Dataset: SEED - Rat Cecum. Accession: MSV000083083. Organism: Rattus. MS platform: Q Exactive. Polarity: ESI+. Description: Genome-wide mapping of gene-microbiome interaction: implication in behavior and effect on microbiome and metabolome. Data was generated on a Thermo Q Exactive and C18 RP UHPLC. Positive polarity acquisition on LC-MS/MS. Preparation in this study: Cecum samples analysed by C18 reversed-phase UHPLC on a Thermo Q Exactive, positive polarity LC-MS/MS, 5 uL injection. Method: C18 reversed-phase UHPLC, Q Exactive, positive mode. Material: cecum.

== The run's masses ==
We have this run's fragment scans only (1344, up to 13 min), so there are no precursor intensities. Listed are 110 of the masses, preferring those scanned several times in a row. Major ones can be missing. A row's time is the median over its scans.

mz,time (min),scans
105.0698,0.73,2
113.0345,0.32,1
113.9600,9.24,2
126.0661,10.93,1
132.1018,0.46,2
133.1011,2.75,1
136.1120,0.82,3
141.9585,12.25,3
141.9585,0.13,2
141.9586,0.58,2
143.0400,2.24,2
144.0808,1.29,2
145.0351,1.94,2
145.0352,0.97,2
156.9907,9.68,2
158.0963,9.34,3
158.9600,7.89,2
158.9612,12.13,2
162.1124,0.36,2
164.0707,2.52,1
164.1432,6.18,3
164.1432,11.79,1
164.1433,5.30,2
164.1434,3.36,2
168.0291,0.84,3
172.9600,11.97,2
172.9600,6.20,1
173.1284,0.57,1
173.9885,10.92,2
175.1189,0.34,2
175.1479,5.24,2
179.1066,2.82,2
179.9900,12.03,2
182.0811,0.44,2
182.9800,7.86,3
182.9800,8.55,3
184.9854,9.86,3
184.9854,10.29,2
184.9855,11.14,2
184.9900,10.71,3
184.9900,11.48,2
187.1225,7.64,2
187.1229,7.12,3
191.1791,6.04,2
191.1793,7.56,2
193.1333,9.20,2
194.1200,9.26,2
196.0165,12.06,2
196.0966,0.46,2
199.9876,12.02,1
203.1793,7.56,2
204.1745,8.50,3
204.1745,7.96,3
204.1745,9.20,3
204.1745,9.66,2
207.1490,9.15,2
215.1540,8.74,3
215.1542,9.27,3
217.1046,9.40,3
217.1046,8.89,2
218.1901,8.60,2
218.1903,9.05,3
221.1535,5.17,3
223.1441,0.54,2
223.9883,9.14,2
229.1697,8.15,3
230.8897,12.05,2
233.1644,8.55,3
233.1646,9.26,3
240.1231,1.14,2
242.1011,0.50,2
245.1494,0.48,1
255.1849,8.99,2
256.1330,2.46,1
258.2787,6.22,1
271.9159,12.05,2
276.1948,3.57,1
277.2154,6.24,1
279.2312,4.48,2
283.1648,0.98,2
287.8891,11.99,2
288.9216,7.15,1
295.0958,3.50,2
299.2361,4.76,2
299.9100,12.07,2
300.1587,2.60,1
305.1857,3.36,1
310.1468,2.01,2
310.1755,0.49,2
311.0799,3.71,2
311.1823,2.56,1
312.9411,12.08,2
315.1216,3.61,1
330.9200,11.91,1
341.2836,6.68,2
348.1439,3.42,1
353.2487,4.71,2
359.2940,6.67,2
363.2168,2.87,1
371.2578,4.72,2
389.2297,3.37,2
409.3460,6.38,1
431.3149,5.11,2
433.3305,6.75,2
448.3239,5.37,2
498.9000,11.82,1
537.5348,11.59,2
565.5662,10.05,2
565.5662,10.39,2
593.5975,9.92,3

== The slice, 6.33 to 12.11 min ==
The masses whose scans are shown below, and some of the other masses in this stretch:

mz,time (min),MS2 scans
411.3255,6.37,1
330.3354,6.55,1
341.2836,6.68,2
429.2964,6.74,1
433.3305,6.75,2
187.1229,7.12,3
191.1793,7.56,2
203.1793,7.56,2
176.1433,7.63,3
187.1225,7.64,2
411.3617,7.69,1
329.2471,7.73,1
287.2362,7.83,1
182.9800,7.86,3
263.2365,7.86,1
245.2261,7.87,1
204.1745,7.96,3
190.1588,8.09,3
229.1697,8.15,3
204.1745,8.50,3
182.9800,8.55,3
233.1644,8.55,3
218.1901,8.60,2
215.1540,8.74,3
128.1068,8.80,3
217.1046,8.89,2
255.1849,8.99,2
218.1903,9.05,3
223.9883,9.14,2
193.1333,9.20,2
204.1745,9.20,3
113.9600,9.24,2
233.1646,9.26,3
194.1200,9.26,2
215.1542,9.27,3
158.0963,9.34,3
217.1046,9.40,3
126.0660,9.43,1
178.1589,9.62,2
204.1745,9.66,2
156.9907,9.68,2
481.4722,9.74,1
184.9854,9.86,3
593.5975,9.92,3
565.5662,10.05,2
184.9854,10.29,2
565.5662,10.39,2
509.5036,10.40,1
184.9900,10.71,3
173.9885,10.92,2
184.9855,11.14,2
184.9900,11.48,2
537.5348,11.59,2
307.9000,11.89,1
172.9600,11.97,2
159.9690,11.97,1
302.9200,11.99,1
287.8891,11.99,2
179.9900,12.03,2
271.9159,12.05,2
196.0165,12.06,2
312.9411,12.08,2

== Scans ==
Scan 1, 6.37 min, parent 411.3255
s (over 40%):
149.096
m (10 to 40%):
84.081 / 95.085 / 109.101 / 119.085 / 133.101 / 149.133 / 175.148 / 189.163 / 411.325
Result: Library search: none. Formula: undetermined. By mass alone: 149.133 C11H17+, 149.096 C10H13O+, 133.101 C10H13+, 119.085 C9H11+, 109.101 C8H13+, 95.085 C7H11+, 84.081 C5H10N+. Often a marker: 84.081 (lysine or pipecolate immonium); isomers are possible.

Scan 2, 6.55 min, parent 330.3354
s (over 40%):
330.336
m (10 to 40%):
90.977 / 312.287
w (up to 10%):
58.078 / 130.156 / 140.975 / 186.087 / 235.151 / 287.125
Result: Ion formula C20H44NO2+; adduct and structure open. This scan alone may not settle the call.

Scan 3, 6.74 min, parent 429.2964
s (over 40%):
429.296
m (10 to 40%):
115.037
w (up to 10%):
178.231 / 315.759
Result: Ion formula probably C25H42NaO4+. This ion alone may not settle the call.
Peak assignments:
  115.037: C3H8NaO3+
  429.296: precursor

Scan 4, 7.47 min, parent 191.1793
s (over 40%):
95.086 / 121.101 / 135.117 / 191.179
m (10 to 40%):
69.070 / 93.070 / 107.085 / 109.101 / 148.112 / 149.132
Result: Ion formula C14H23+; adduct and structure open.
Peak assignments:
  69.070: C5H9+
  93.070: C7H9+
  95.086: C7H11+
  107.085: C8H11+
  109.101: C8H13+
  121.101: C9H13+
  135.117: C10H15+
  149.132: C11H17+
  191.179: precursor

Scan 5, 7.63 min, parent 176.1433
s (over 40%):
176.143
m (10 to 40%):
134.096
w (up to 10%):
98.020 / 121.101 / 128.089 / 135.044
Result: Ion formula C12H18N+; adduct and structure open.
Peak assignments:
  121.101: C9H13+
  134.096: C9H12N+
  176.143: precursor

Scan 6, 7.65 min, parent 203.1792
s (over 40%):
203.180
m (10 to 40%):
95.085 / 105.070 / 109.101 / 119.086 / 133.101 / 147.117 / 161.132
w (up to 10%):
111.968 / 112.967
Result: Ion formula C15H23+; adduct and structure open.
Peak assignments:
  95.085: C7H11+
  105.070: C8H9+
  109.101: C8H13+
  119.086: C9H11+
  133.101: C10H13+
  147.117: C11H15+
  161.132: C12H17+
  203.180: precursor

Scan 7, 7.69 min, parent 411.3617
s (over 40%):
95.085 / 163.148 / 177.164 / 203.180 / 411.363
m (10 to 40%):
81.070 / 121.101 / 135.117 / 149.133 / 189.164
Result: Ion formula C29H47O+; adduct and structure open. Class: Prenol lipids.
Peak assignments:
  81.070: C6H9+
  95.085: C7H11+
  121.101: C9H13+
  135.117: C10H15+
  149.133: C11H17+
  163.148: C12H19+
  177.164: C13H21+
  189.164: C14H21+
  203.180: C15H23+
  411.363: precursor

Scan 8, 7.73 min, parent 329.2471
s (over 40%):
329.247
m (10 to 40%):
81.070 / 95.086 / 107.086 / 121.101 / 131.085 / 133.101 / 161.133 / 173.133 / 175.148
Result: Ion formula C22H33O2+; adduct and structure open. Class: Fatty Acyls.
Peak assignments:
  81.070: C6H9+
  95.086: C7H11+
  107.086: C8H11+
  121.101: C9H13+
  131.085: C10H11+
  133.101: C10H13+
  161.133: C12H17+
  173.133: C13H17+
  175.148: C13H19+
  329.247: precursor

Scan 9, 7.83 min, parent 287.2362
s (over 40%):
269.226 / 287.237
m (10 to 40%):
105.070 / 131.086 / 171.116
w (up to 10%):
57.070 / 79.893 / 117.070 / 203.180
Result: Ion formula C20H31O+; adduct and structure open. Class: Fatty Acyls.
Peak assignments:
  57.070: C4H9+
  105.070: C8H9+
  117.070: C9H9+
  131.086: C10H11+
  171.116: C13H15+
  269.226: C20H29+
  287.237: precursor

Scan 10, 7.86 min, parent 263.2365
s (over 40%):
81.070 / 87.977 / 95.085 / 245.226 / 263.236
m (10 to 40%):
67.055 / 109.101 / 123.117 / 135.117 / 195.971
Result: Ion formula C18H31O+; adduct and structure open.
Peak assignments:
  67.055: C5H7+
  81.070: C6H9+
  95.085: C7H11+
  109.101: C8H13+
  123.117: C9H15+
  135.117: C10H15+
  245.226: C18H29+
  263.236: precursor

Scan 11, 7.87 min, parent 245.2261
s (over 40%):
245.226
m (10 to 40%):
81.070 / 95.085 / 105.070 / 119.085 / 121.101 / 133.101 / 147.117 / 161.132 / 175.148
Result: Ion formula C18H29+; adduct and structure open.
Peak assignments:
  81.070: C6H9+
  95.085: C7H11+
  105.070: C8H9+
  119.085: C9H11+
  121.101: C9H13+
  133.101: C10H13+
  147.117: C11H15+
  161.132: C12H17+
  175.148: C13H19+
  245.226: precursor
Possible structures for C18H30O [M+H-H2O]+ (probability):
  octadeca-7,9,12,15-tetraen-6-ol, CCC=CCC=CCC=CC=CC(O)CCCCC (37%)
  octadeca-3,6,10,12-tetraen-9-ol, CCC=CCC=CCC(O)C=CC=CCCCCC (6%)
  octadeca-4,6,9,12-tetraen-3-ol, CCCCCC=CCC=CCC=CC=CC(O)CC (4%)
  something else (53%)

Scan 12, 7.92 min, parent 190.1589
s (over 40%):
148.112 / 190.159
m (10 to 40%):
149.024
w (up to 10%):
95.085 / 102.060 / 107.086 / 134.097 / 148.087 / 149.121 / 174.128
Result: Ion formula C13H20N+; adduct and structure open.
Peak assignments:
  95.085: C7H11+
  107.086: C8H11+
  134.097: C9H12N+
  148.112: C10H14N+
  174.128: C12H16N+
  190.159: precursor
Possible structures for C13H19N [M+H]+ (probability):
  3,3-dimethyl-6-propan-2-yl-1,2-dihydroindole, CC(C)c1ccc2c(c1)NCC2(C)C (4%)
  2-methyl-8-propan-2-yl-1,2,3,4-tetrahydroquinoline, CC1CCc2cccc(C(C)C)c2N1 (4%)
  3,3-dimethyl-7-propan-2-yl-1,2-dihydroindole, CC(C)c1cccc2c1NCC2(C)C (4%)
  something else (88%)

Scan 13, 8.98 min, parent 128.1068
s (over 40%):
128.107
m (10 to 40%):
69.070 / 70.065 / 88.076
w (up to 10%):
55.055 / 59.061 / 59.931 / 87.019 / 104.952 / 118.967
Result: Ion formula C7H14NO+; adduct and structure open.
Peak assignments:
  55.055: C4H7+
  69.070: C5H9+
  70.065: C4H8N+
  88.076: C4H10NO+
  128.107: precursor
Possible structures for C7H13NO [M+H]+ (probability):
  1-acetylpiperidine, CC(=O)N1CCCCC1 (13%)
  something else (87%)

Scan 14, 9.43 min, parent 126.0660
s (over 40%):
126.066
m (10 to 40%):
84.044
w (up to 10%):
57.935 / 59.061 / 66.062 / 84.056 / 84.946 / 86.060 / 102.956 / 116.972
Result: Ion C5H8N3O+, likely [M+H]+ of C5H7N3O; structure open.
Peak assignments:
  59.061: C2H7N2+
  84.044: C4H6NO+
  84.056: C3H6N3+
  126.066: precursor
Possible structures for C5H7N3O [M+H]+ (probability):
  2-amino-4-hydroxy-6-methylpyrimidine, Cc1cc(O)nc(N)n1 (48%)
  something else (52%)

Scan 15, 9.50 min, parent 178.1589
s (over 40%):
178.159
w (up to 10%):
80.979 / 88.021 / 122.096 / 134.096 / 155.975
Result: Ion C12H20N+, likely [M+H]+ of C12H19N; structure open.
Peak assignments:
  122.096: C8H12N+
  134.096: C9H12N+
  178.159: precursor
Possible structures (probability):
  triethyl(phenyl)azanium, CC[N+](CC)(CC)c1ccccc1 as [M]+ (12%)
  N-ethyl-1-(6-ethylcyclohexa-1,3-dien-1-yl)ethanimine, CCN=C(C)C1=CC=CCC1CC as [M+H]+ (3%)
  1,2-diethyl-4,5,6,7-tetrahydroindole, CCc1cc2c(n1CC)CCCC2 as [M+H]+ (3%)
  something else (82%)

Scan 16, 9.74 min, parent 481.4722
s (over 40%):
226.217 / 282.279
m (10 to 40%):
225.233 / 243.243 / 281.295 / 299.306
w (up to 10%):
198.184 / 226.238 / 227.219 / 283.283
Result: Ion C30H61N2O2+, likely [M+H]+ of C30H60N2O2; structure open.
Peak assignments:
  225.233: C14H29N2+
  226.217: C14H28NO+
  243.243: C14H31N2O+
  281.295: C18H37N2+
  282.279: C18H36NO+
  299.306: C18H39N2O+
Possible structures for C30H60N2O2 [M+H]+ (probability):
  CCCCCCCCCCCCCCCC(=O)NCCNC(=O)CCCCCCCCCCC (in silico) (18%)
  something else (82%)

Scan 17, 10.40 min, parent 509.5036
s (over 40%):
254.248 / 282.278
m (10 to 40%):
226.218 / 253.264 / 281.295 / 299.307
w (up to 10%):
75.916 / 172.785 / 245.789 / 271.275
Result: Ion C32H65N2O2+, likely [M+H]+ of C32H64N2O2; structure open. Class: Fatty Acyls.
Peak assignments:
  253.264: C16H33N2+
  254.248: C16H32NO+
  281.295: C18H37N2+
  282.278: C18H36NO+
Possible structures for C32H64N2O2 [M+H]+ (probability):
  N-[2-(tetradecanoylamino)ethyl]hexadecanamide, CCCCCCCCCCCCCCCC(=O)NCCNC(=O)CCCCCCCCCCCCC (50%)
  something else (50%)

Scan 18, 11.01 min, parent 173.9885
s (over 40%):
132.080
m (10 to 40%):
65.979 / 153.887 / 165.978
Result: Reads as inorganic or metal-containing ion.

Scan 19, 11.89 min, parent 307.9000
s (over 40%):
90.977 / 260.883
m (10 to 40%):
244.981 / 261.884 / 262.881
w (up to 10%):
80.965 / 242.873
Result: Reads as inorganic or metal-containing ion.

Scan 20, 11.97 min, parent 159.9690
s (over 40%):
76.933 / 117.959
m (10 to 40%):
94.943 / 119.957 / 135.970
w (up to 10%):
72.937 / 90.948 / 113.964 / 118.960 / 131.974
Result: Reads as inorganic or metal-containing ion.

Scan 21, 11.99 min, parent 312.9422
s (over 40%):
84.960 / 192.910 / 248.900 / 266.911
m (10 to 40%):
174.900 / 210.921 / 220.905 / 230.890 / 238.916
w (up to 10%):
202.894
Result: Reads as inorganic or metal-containing ion.

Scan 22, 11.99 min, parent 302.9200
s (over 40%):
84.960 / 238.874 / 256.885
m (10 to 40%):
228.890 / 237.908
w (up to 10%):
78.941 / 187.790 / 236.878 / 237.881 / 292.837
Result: Reads as inorganic or metal-containing ion.

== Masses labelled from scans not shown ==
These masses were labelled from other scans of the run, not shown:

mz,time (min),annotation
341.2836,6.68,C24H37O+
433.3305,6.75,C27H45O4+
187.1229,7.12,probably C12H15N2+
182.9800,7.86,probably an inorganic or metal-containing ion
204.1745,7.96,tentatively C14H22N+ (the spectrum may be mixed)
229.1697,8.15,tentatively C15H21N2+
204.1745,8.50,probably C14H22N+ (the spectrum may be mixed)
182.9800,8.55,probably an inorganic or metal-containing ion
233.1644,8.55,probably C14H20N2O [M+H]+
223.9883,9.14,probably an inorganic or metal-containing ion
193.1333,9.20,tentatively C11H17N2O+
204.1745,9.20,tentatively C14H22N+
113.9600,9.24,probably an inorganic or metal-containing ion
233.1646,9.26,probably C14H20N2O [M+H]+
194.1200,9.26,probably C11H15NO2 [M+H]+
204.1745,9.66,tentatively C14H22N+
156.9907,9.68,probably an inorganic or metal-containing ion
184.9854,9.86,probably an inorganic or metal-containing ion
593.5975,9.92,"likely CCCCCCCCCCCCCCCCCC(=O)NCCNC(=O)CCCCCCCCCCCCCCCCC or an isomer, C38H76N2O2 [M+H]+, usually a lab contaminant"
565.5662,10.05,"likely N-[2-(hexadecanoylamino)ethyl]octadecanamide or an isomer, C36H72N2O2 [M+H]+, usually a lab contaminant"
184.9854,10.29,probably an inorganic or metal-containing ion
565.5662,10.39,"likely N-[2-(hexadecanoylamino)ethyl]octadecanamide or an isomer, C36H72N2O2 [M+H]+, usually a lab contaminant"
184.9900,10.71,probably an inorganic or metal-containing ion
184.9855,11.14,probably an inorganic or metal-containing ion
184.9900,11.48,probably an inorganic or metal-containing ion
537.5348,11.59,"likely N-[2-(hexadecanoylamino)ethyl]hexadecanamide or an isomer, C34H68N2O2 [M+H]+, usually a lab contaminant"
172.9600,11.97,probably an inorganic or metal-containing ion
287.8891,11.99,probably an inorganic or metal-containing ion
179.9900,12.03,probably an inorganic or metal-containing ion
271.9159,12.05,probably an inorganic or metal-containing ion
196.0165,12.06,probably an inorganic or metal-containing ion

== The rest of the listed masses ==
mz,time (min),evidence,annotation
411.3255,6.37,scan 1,unknown
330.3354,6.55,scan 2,probably C20H44NO2+
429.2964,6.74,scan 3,tentatively C25H42NaO4+
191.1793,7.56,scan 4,C14H23+
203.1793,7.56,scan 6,C15H23+
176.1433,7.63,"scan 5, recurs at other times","C12H18N+ (perhaps background, or a peak's tail)"
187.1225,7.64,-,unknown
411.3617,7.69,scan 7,C29H47O+
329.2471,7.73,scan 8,C22H33O2+
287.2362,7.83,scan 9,C20H31O+
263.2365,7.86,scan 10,C18H31O+
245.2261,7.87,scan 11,C18H29+
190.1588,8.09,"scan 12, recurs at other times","C13H20N+ (perhaps background, or a peak's tail)"
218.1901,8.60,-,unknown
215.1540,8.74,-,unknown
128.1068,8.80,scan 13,C7H14NO+
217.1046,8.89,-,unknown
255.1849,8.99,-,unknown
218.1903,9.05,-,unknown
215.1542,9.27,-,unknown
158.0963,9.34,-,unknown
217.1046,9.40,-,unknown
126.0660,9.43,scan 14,probably C5H7N3O [M+H]+
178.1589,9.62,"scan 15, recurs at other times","probably C12H19N [M+H]+ (perhaps background, or a peak's tail)"
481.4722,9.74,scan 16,probably C30H60N2O2 [M+H]+
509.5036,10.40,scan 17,probably C32H64N2O2 [M+H]+
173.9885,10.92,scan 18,probably an inorganic or metal-containing ion
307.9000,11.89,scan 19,probably an inorganic or metal-containing ion
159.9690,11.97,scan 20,probably an inorganic or metal-containing ion
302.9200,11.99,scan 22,probably an inorganic or metal-containing ion
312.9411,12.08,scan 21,probably an inorganic or metal-containing ion